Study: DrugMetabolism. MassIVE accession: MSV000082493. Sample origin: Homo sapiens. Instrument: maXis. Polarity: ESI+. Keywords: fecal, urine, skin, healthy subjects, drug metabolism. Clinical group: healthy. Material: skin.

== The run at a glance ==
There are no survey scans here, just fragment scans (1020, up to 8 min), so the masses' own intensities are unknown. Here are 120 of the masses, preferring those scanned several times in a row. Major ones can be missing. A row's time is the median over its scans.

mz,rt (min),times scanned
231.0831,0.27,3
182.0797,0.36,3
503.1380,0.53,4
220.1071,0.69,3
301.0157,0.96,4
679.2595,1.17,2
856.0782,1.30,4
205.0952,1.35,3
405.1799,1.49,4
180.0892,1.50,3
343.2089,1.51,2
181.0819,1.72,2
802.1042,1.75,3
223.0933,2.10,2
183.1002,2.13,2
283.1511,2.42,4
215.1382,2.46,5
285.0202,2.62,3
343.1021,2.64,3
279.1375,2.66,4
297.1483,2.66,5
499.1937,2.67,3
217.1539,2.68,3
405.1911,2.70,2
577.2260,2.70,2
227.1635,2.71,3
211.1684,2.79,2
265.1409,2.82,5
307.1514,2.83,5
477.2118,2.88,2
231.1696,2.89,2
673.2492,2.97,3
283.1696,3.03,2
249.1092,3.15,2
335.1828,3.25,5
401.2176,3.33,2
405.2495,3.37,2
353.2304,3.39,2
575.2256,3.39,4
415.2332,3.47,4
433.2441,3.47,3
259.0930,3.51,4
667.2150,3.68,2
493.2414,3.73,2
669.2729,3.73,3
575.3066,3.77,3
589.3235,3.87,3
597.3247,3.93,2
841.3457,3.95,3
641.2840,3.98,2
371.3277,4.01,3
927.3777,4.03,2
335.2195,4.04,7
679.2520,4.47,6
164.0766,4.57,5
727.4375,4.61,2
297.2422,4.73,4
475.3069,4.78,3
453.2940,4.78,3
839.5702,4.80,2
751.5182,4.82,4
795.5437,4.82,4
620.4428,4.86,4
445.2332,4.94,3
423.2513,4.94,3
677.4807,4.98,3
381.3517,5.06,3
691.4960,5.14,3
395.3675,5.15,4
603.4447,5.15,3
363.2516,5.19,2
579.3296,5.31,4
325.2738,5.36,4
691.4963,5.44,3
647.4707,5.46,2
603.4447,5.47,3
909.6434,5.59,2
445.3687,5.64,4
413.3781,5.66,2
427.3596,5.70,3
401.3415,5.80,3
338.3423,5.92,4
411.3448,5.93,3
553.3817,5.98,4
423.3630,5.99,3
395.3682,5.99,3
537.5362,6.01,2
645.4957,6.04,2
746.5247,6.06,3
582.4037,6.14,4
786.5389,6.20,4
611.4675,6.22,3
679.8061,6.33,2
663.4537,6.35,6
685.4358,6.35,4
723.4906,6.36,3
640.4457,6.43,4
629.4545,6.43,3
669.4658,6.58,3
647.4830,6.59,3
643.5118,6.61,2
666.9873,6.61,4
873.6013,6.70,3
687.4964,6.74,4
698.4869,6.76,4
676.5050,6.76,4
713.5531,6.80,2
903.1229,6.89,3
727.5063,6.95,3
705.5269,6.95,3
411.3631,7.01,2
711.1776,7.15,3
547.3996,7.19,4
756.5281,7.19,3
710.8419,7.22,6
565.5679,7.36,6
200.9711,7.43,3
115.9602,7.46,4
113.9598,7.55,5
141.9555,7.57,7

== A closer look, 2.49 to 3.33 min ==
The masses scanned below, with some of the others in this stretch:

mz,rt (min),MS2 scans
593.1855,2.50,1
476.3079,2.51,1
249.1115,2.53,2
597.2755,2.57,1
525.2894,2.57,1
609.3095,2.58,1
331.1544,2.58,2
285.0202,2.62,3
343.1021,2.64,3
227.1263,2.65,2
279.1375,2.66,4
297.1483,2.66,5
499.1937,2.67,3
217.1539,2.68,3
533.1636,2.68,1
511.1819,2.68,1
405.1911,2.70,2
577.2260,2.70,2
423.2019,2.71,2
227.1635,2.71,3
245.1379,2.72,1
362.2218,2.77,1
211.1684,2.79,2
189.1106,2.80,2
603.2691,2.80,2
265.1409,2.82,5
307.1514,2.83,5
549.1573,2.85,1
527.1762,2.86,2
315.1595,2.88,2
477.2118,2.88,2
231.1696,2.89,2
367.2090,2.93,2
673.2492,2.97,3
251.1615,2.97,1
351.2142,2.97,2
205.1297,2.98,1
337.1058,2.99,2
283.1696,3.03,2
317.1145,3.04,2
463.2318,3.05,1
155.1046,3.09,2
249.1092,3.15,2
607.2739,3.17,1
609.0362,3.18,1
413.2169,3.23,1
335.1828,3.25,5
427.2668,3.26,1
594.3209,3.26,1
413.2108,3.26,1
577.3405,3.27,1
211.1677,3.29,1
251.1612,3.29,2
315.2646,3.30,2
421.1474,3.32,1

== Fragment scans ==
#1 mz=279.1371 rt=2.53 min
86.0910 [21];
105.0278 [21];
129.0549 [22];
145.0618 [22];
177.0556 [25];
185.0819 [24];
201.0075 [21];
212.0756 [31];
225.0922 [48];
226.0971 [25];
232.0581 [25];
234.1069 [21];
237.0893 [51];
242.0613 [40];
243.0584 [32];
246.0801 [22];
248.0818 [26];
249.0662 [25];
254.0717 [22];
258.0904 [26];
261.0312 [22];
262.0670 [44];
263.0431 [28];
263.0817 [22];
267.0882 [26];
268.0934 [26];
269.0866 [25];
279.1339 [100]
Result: The ion is C19H19O2+. A better scan would help confirm this.

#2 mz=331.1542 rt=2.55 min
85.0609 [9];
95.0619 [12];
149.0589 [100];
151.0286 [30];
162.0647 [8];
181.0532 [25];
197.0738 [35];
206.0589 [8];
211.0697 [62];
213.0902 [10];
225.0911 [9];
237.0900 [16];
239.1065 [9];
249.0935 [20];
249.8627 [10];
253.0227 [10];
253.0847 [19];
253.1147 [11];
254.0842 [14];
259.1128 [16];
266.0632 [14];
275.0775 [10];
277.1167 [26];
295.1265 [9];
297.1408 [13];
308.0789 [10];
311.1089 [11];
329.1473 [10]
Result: Tentative composition C19H23O5+. Some main peaks are unassigned, so the spectrum may be mixed.

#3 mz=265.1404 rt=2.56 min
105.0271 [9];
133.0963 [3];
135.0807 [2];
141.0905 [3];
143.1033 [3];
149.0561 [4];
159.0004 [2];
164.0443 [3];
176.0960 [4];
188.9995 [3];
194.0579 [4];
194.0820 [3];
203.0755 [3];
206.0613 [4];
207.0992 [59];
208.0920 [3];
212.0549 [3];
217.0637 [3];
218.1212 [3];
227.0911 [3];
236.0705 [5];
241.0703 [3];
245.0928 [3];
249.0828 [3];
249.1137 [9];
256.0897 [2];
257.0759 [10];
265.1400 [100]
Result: Tentative composition C15H21O4+. A better scan would help confirm this.
Candidates for C15H20O4 [M+H]+, with the chance of each: Michelenolide, C=C1C(=O)OC2C1CCC1(C)OC1CCC1(C)OC21 (0.15); 11,13-Dehydroeriolin, C=C1C(=O)OC2CC3(C)OC3CCC3(C)OC3CC12 (0.05); not listed (0.80)
Fragment ions: 141.0905 = C8H13O2+ loss of C7H8O2; 207.0992 = C12H15O3+ loss of C3H6O; 249.1137 = C14H17O4+ loss of CH4; 265.1400 = precursor

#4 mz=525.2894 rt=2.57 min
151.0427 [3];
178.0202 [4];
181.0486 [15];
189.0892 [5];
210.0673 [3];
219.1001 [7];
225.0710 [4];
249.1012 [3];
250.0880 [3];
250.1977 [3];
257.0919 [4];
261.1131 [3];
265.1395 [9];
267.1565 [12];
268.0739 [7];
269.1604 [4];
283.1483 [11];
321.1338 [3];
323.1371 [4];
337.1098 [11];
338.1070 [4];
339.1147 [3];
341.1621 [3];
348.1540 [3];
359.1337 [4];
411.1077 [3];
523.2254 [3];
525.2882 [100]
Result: [M+Na]+ of C22H46O12; best candidate, uncertain: undecaethylene glycol, OCCOCCOCCOCCOCCOCCOCCOCCOCCOCCOCCO. Another ion of the same compound would help confirm this.
Fragment ions: 181.0486 = C9H9O4+; 261.1131 = C15H17O4+; 269.1604 = C11H25O7+; 337.1098 = C11H22NaO10+ loss of C11H24O2; 525.2882 = precursor

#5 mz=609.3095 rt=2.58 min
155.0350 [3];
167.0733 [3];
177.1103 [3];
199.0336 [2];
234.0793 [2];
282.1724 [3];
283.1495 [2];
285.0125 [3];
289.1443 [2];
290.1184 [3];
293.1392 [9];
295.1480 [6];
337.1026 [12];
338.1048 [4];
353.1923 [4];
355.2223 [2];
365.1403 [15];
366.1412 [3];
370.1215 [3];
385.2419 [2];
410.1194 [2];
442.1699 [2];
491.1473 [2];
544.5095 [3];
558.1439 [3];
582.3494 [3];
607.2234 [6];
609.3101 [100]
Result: Tentative composition C26H50NaO14+. Another ion of the same compound would help confirm this.

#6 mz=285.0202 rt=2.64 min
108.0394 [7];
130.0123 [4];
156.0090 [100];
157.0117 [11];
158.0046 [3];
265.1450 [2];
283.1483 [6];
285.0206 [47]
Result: [M+H]+ of C10H9ClN4O2S; best candidate, uncertain: Sulfaclozine, Nc1ccc(S(=O)(=O)Nc2cncc(Cl)n2)cc1. Likely class: Benzene and substituted derivatives. A better scan would help confirm this.
Candidates for C10H9ClN4O2S [M+H]+, with the chance of each: Sulfaclozine, Nc1ccc(S(=O)(=O)Nc2cncc(Cl)n2)cc1 (0.52); Sulfachloropyridazine, Nc1ccc(S(=O)(=O)Nc2ccc(Cl)nn2)cc1 (0.22); not listed (0.26)

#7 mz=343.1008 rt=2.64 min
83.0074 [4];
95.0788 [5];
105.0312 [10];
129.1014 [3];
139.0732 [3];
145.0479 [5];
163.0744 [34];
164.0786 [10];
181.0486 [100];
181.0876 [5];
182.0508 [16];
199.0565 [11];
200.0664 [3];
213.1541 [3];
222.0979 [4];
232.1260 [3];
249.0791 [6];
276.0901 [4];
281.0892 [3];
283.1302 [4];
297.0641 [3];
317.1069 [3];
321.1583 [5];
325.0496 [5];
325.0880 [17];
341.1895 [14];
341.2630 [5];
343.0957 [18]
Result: The ion is C15H19O9+. A better scan would help confirm this.
Candidates for C15H20O10 [M+H-H2O]+, with the chance of each: COc1cc(C(=O)OCC2OC(O)C(O)C(O)C2O)cc(OC)c1O (0.27); Benzoic acid + 1O, 2MeO, O-Hex, COc1cc(C(=O)OC2OC(CO)C(O)C(O)C2O)cc(OC)c1O (0.06); not listed (0.67)
Fragment ions: 145.0479 = C6H9O4+ loss of C9H10O5; 163.0744 = C10H11O2+ loss of C5H8O7; 181.0486 = C9H9O4+ loss of C6H10O5; 325.0880 = C15H17O8+ loss of H2O

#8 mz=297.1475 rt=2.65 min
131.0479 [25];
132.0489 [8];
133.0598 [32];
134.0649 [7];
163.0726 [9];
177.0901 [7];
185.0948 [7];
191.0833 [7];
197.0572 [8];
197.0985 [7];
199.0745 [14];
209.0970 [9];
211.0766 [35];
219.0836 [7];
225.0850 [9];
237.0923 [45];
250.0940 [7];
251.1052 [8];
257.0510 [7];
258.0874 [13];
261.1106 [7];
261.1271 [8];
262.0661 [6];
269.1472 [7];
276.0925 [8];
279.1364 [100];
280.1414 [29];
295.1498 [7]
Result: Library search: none. Ranked ion formulas (unconfirmed): C19H21O3+ 0.88; C14H22ClN4O+ 0.09. Assuming C19H21O3+: fragment formulas: 279.1364 C19H19O2+, 261.1271 C19H17O+, 251.1052 C17H15O2+, 237.0923 C16H13O2+, 211.0766 C14H11O2+, 209.0970 C15H13O+, 199.0745 C13H11O2+, 197.0572 C13H9O2+, 191.0833 C15H11+, 185.0948 C13H13O+, 177.0901 C11H13O2+, 131.0479 C9H7O+. Mass differences fit H2O to 279.1364.

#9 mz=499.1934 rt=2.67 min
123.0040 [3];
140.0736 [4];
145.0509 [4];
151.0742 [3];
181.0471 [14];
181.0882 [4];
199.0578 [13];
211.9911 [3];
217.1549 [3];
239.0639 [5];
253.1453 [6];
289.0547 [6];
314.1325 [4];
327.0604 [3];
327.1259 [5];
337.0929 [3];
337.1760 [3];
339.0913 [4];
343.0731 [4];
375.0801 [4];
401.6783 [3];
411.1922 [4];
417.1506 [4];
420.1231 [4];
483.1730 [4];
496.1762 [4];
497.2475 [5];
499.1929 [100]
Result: The ion is C25H32NaO9+. Another ion of the same compound would help confirm this.

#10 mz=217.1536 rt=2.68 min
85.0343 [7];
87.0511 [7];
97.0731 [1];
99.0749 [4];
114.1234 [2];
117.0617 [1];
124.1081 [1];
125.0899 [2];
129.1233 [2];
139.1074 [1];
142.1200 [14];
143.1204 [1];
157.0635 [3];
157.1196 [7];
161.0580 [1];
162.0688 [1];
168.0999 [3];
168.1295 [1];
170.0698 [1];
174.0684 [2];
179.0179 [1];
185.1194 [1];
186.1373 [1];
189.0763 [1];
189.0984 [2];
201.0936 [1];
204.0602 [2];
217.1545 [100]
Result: Ion C10H21N2O3+, likely [M+H]+ of C10H20N2O3; structure open.

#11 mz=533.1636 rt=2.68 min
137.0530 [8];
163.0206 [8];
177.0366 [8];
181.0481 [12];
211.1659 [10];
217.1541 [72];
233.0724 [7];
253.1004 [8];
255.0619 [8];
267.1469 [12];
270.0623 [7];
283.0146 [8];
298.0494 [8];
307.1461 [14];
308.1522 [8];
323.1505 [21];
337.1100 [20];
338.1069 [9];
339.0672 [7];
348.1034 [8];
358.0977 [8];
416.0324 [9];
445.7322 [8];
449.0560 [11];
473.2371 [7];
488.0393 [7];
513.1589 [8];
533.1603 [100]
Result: Tentative composition C24H30NaO12+. Another ion of the same compound would help confirm this.
Fragment ions: 163.0206 = C3H8NaO6+; 177.0366 = C4H10NaO6+; 217.1541 = C13H22NaO+; 253.1004 = C20H13+; 323.1505 = C17H23O6+; 533.1603 = precursor

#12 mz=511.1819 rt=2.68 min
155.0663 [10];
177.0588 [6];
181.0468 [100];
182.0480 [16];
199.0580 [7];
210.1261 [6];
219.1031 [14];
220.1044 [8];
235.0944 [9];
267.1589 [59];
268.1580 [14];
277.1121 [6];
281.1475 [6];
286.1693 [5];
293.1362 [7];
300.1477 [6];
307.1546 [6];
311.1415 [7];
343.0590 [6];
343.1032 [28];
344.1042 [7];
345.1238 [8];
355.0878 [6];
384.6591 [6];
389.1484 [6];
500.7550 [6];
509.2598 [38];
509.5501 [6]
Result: Ion C24H31O12+, likely [M+H]+ of C24H30O12; structure open. A better scan would help confirm this.
Fragment ions: 181.0468 = C9H9O4+; 199.0580 = C9H11O5+; 235.0944 = C13H15O4+; 267.1589 = C15H23O4+; 293.1362 = C16H21O5+; 307.1546 = C17H23O5+; 311.1415 = C23H19O+; 343.1032 = C15H19O9+ loss of C9H12O3; 355.0878 = C12H19O12+ loss of C12H12

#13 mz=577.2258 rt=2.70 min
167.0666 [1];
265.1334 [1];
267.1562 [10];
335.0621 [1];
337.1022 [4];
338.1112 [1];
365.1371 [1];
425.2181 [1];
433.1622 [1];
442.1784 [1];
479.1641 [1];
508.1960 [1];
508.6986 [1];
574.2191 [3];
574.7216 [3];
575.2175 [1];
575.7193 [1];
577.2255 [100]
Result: Ion C27H38NaO12+, likely [M+Na]+ of C27H38O12; structure open. Likely class: Lignan glycosides. Another ion of the same compound would help confirm this.
Fragment ions: 167.0666 = C7H12NaO3+; 335.0621 = C12H15O11+; 337.1022 = C18H18NaO5+; 425.2181 = C22H33O8+ loss of C5H5NaO4; 577.2255 = precursor

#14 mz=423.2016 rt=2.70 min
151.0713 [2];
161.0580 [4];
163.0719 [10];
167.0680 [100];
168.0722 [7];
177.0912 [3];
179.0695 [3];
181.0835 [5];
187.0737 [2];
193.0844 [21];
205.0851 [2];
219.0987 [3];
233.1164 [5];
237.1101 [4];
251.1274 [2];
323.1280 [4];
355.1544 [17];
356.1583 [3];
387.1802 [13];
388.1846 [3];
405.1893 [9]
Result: [M+H]+ of C22H30O8; best candidate, uncertain: 5,5'-Dimethoxysecoisolariciresinol, COc1cc(CC(CO)C(CO)Cc2cc(OC)c(O)c(OC)c2)cc(OC)c1O. Likely class: Dibenzylbutane lignans.
Candidates for C22H30O8 [M+H]+, with the chance of each: 5,5'-Dimethoxysecoisolariciresinol, COc1cc(CC(CO)C(CO)Cc2cc(OC)c(O)c(OC)c2)cc(OC)c1O (0.58); not listed (0.42)
Fragment ions: 161.0580 = C10H9O2+; 167.0680 = C9H11O3+; 181.0835 = C10H13O3+; 193.0844 = C11H13O3+; 233.1164 = C14H17O3+ loss of C8H14O5; 237.1101 = C13H17O4+ loss of C9H14O4; 355.1544 = C21H23O5+; 387.1802 = C22H27O6+ loss of 2 H2O; 405.1893 = C22H29O7+ loss of H2O

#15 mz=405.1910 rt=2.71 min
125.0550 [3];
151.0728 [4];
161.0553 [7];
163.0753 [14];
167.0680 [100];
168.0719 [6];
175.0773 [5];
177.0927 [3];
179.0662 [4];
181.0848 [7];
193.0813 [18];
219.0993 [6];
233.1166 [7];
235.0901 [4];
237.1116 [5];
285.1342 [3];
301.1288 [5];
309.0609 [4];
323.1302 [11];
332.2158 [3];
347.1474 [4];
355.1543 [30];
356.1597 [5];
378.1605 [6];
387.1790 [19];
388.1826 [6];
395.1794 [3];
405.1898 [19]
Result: Appears at about the same time as scan 14, and together they fit one molecule, C22H30O8, as [M+H]+ there and [M+H-H2O]+ here. The ion is then C22H29O7+.
Candidates, with the chance of each: 5,5'-Dimethoxysecoisolariciresinol, COc1cc(CC(CO)C(CO)Cc2cc(OC)c(O)c(OC)c2)cc(OC)c1O as [M+H-H2O]+ (0.08); COc1cc(CC2COCC2Cc2cc(OC)c(O)c(OC)c2)cc(OC)c1O as [M+H]+ (in silico) (0.07); COc1cc(CCC(=O)CC(O)CCc2cc(OC)c(O)c(OC)c2)ccc1O as [M+H]+ (0.04); COc1cc(CCC2CC(O)CC(c3cc(OC)c(O)c(OC)c3)O2)ccc1O as [M+H]+ (0.04); not listed (0.77)
Fragment ions: 163.0753 = C10H11O2+; 167.0680 = C9H11O3+; 181.0848 = C10H13O3+; 219.0993 = C13H15O3+ loss of C9H14O4; 233.1166 = C14H17O3+ loss of C8H12O4; 237.1116 = C13H17O4+ loss of C9H12O3; 301.1288 = C14H21O7+ loss of C8H8; 355.1543 = C21H23O5+; 387.1790 = C22H27O6+ loss of H2O; 405.1898 = precursor

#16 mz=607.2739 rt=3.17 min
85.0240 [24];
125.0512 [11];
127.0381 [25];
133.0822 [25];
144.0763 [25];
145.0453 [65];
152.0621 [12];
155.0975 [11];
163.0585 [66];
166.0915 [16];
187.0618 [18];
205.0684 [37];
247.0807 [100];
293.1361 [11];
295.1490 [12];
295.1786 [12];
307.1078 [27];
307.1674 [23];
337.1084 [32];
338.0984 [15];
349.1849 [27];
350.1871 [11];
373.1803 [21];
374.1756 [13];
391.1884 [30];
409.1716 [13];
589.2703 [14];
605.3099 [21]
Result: Ion C31H43O12+, likely [M+H]+ of C31H42O12; structure open. A better scan would help confirm this.
Fragment ions: 127.0381 = C6H7O3+; 163.0585 = C6H11O5+; 205.0684 = C8H13O6+; 247.0807 = C10H15O7+; 293.1361 = C16H21O5+; 295.1490 = C23H19+; 307.1078 = C23H15O+; 307.1674 = C21H23O2+; 337.1084 = C13H21O10+; 349.1849 = C16H29O8+; 373.1803 = C18H29O8+; 409.1716 = C17H29O11+ loss of C14H14O

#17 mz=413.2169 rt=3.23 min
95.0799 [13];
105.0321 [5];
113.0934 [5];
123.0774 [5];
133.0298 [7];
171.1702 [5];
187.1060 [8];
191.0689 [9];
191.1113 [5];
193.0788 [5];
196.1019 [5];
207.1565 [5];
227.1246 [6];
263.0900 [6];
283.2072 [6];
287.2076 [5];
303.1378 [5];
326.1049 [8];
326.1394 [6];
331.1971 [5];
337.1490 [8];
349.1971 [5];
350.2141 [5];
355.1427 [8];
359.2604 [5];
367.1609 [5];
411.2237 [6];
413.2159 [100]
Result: Tentative composition C19H34NaO8+. Another ion of the same compound would help confirm this.

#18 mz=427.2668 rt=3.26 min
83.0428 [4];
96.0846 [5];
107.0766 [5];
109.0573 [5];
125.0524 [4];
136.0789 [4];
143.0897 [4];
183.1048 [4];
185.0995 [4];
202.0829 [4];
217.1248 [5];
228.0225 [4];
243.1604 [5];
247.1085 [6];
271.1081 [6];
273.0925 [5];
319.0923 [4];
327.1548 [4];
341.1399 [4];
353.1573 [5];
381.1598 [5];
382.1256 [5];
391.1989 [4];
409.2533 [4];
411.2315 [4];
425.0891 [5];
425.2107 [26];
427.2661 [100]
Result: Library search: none. No confident formula. Mass differences fit H2O to 409.2533.

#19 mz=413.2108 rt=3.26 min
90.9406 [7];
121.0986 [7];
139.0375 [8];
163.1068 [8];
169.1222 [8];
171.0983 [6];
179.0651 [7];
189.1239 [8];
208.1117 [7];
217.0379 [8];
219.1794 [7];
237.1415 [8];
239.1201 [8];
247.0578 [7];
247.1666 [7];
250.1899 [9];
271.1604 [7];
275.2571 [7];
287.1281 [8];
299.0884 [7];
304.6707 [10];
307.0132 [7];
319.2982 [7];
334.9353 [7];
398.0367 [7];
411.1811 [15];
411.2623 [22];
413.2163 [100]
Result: Tentative composition C19H34NaO8+. Another ion of the same compound would help confirm this.

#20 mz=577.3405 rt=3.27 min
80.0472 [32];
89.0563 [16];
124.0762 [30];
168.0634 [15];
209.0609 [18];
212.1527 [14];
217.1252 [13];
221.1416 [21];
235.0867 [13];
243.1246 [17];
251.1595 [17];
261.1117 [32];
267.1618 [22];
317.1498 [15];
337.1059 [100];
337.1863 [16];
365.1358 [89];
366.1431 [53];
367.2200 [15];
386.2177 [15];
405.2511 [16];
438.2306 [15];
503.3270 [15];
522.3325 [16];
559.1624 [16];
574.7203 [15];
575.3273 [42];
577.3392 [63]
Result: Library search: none. No confident formula.

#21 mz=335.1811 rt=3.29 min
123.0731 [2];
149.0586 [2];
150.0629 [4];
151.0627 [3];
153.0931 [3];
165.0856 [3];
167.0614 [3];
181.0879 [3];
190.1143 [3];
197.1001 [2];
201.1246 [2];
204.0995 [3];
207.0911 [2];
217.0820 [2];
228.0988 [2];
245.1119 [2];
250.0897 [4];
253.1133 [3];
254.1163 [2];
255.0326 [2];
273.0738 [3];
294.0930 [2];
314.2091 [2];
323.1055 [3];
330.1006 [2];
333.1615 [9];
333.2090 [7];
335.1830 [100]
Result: Tentative composition C17H28NaO5+. Another ion of the same compound would help confirm this.

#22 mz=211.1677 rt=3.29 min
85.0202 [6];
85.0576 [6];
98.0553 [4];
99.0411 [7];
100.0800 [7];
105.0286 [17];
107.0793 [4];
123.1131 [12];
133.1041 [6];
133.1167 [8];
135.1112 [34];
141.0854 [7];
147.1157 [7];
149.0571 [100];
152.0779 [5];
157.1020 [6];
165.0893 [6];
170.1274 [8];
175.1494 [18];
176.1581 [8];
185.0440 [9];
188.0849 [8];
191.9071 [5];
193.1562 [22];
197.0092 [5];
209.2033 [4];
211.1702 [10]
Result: The ion is C13H23O2+. A better scan would help confirm this. Some main peaks are unassigned, so the spectrum may be mixed.

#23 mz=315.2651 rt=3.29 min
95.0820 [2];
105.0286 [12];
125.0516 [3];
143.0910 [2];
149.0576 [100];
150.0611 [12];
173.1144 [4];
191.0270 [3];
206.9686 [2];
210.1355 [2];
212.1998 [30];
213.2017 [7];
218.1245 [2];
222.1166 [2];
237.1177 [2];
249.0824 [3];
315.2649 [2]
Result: The ion is C17H35N2O3+. A better scan would help confirm this.
Candidates for C17H34N2O3 [M+H]+, with the chance of each: 2-[3-(decanoylamino)propyl-dimethylazaniumyl]acetate, CCCCCCCCCC(=O)NCCC[N+](C)(C)CC(=O)[O-] (0.48); not listed (0.52)
Fragment ions: 105.0286 = C2H5N2O3+; 149.0576 = C9H9O2+; 212.1998 = C13H26NO+ loss of C4H9NO2; 315.2649 = precursor

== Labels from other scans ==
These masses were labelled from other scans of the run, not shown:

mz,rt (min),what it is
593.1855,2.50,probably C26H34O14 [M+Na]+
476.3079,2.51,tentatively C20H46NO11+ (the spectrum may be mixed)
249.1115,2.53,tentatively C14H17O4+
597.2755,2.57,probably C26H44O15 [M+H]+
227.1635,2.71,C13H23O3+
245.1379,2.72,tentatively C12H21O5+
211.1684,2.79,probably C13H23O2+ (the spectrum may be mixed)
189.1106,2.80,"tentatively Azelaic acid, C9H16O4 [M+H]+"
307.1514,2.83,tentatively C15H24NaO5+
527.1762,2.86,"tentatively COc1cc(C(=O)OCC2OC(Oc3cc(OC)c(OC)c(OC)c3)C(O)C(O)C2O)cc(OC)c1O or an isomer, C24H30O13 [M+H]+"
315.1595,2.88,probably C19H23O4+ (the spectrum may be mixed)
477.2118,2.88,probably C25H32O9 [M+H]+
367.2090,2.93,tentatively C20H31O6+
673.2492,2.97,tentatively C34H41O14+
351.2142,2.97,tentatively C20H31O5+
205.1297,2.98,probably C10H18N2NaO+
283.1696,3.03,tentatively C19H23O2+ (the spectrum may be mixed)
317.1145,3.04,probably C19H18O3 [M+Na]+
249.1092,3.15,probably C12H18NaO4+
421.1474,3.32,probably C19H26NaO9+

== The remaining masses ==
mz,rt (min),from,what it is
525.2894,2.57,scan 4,"tentatively undecaethylene glycol, C22H46O12 [M+Na]+, usually a lab contaminant"
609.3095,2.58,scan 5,tentatively C26H50NaO14+
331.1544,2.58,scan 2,tentatively C19H23O5+ (the spectrum may be mixed)
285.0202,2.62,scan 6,"tentatively Sulfaclozine, C10H9ClN4O2S [M+H]+, often an added standard"
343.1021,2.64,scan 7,probably C15H19O9+
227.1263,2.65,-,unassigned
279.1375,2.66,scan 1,probably C19H19O2+
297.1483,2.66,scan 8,unassigned
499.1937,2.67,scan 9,probably C25H32NaO9+
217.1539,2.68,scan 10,probably C10H20N2O3 [M+H]+
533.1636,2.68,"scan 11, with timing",probably [M+Na]+ of the molecule that gives 511.1819 (C24H30O12)
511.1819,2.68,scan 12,probably C24H30O12 [M+H]+
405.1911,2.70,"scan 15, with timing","probably [M+H-H2O]+ of the molecule that gives 423.2019 (tentatively 5,5'-Dimethoxysecoisolariciresinol)"
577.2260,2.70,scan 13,probably C27H38O12 [M+Na]+
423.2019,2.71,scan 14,"tentatively 5,5'-Dimethoxysecoisolariciresinol, C22H30O8 [M+H]+"
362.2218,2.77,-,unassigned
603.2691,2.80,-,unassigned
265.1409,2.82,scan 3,tentatively C15H21O4+
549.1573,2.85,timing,probably [M+Na]+ of the molecule that gives 527.1762 (C24H30O13)
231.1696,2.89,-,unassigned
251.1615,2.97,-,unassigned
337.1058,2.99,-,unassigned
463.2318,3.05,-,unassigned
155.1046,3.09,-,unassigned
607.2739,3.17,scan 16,probably C31H42O12 [M+H]+
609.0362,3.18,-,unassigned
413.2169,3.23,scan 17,tentatively C19H34NaO8+
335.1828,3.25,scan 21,tentatively C17H28NaO5+
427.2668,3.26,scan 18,unassigned
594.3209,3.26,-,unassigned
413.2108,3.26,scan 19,tentatively C19H34NaO8+
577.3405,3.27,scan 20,unassigned
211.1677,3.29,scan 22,probably C13H23O2+ (the spectrum may be mixed)
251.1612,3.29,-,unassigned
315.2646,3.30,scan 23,probably C17H35N2O3+

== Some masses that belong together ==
- At 2.68 min, 2 masses probably come from one molecule, C24H30O12: 511.1819 [M+H]+ and 533.1636 [M+Na]+.
- At 2.71 min, 2 masses probably come from one molecule, tentatively 5,5'-Dimethoxysecoisolariciresinol (C22H30O8): 423.2019 [M+H]+ and 405.1911 [M+H-H2O]+.
- At 2.86 min, 2 masses probably come from one molecule, tentatively COc1cc(C(=O)OCC2OC(Oc3cc(OC)c(OC)c(OC)c3)C(O)C(O)C2O)cc(OC)c1O or an isomer (C24H30O13): 527.1762 [M+H]+ and 549.1573 [M+Na]+.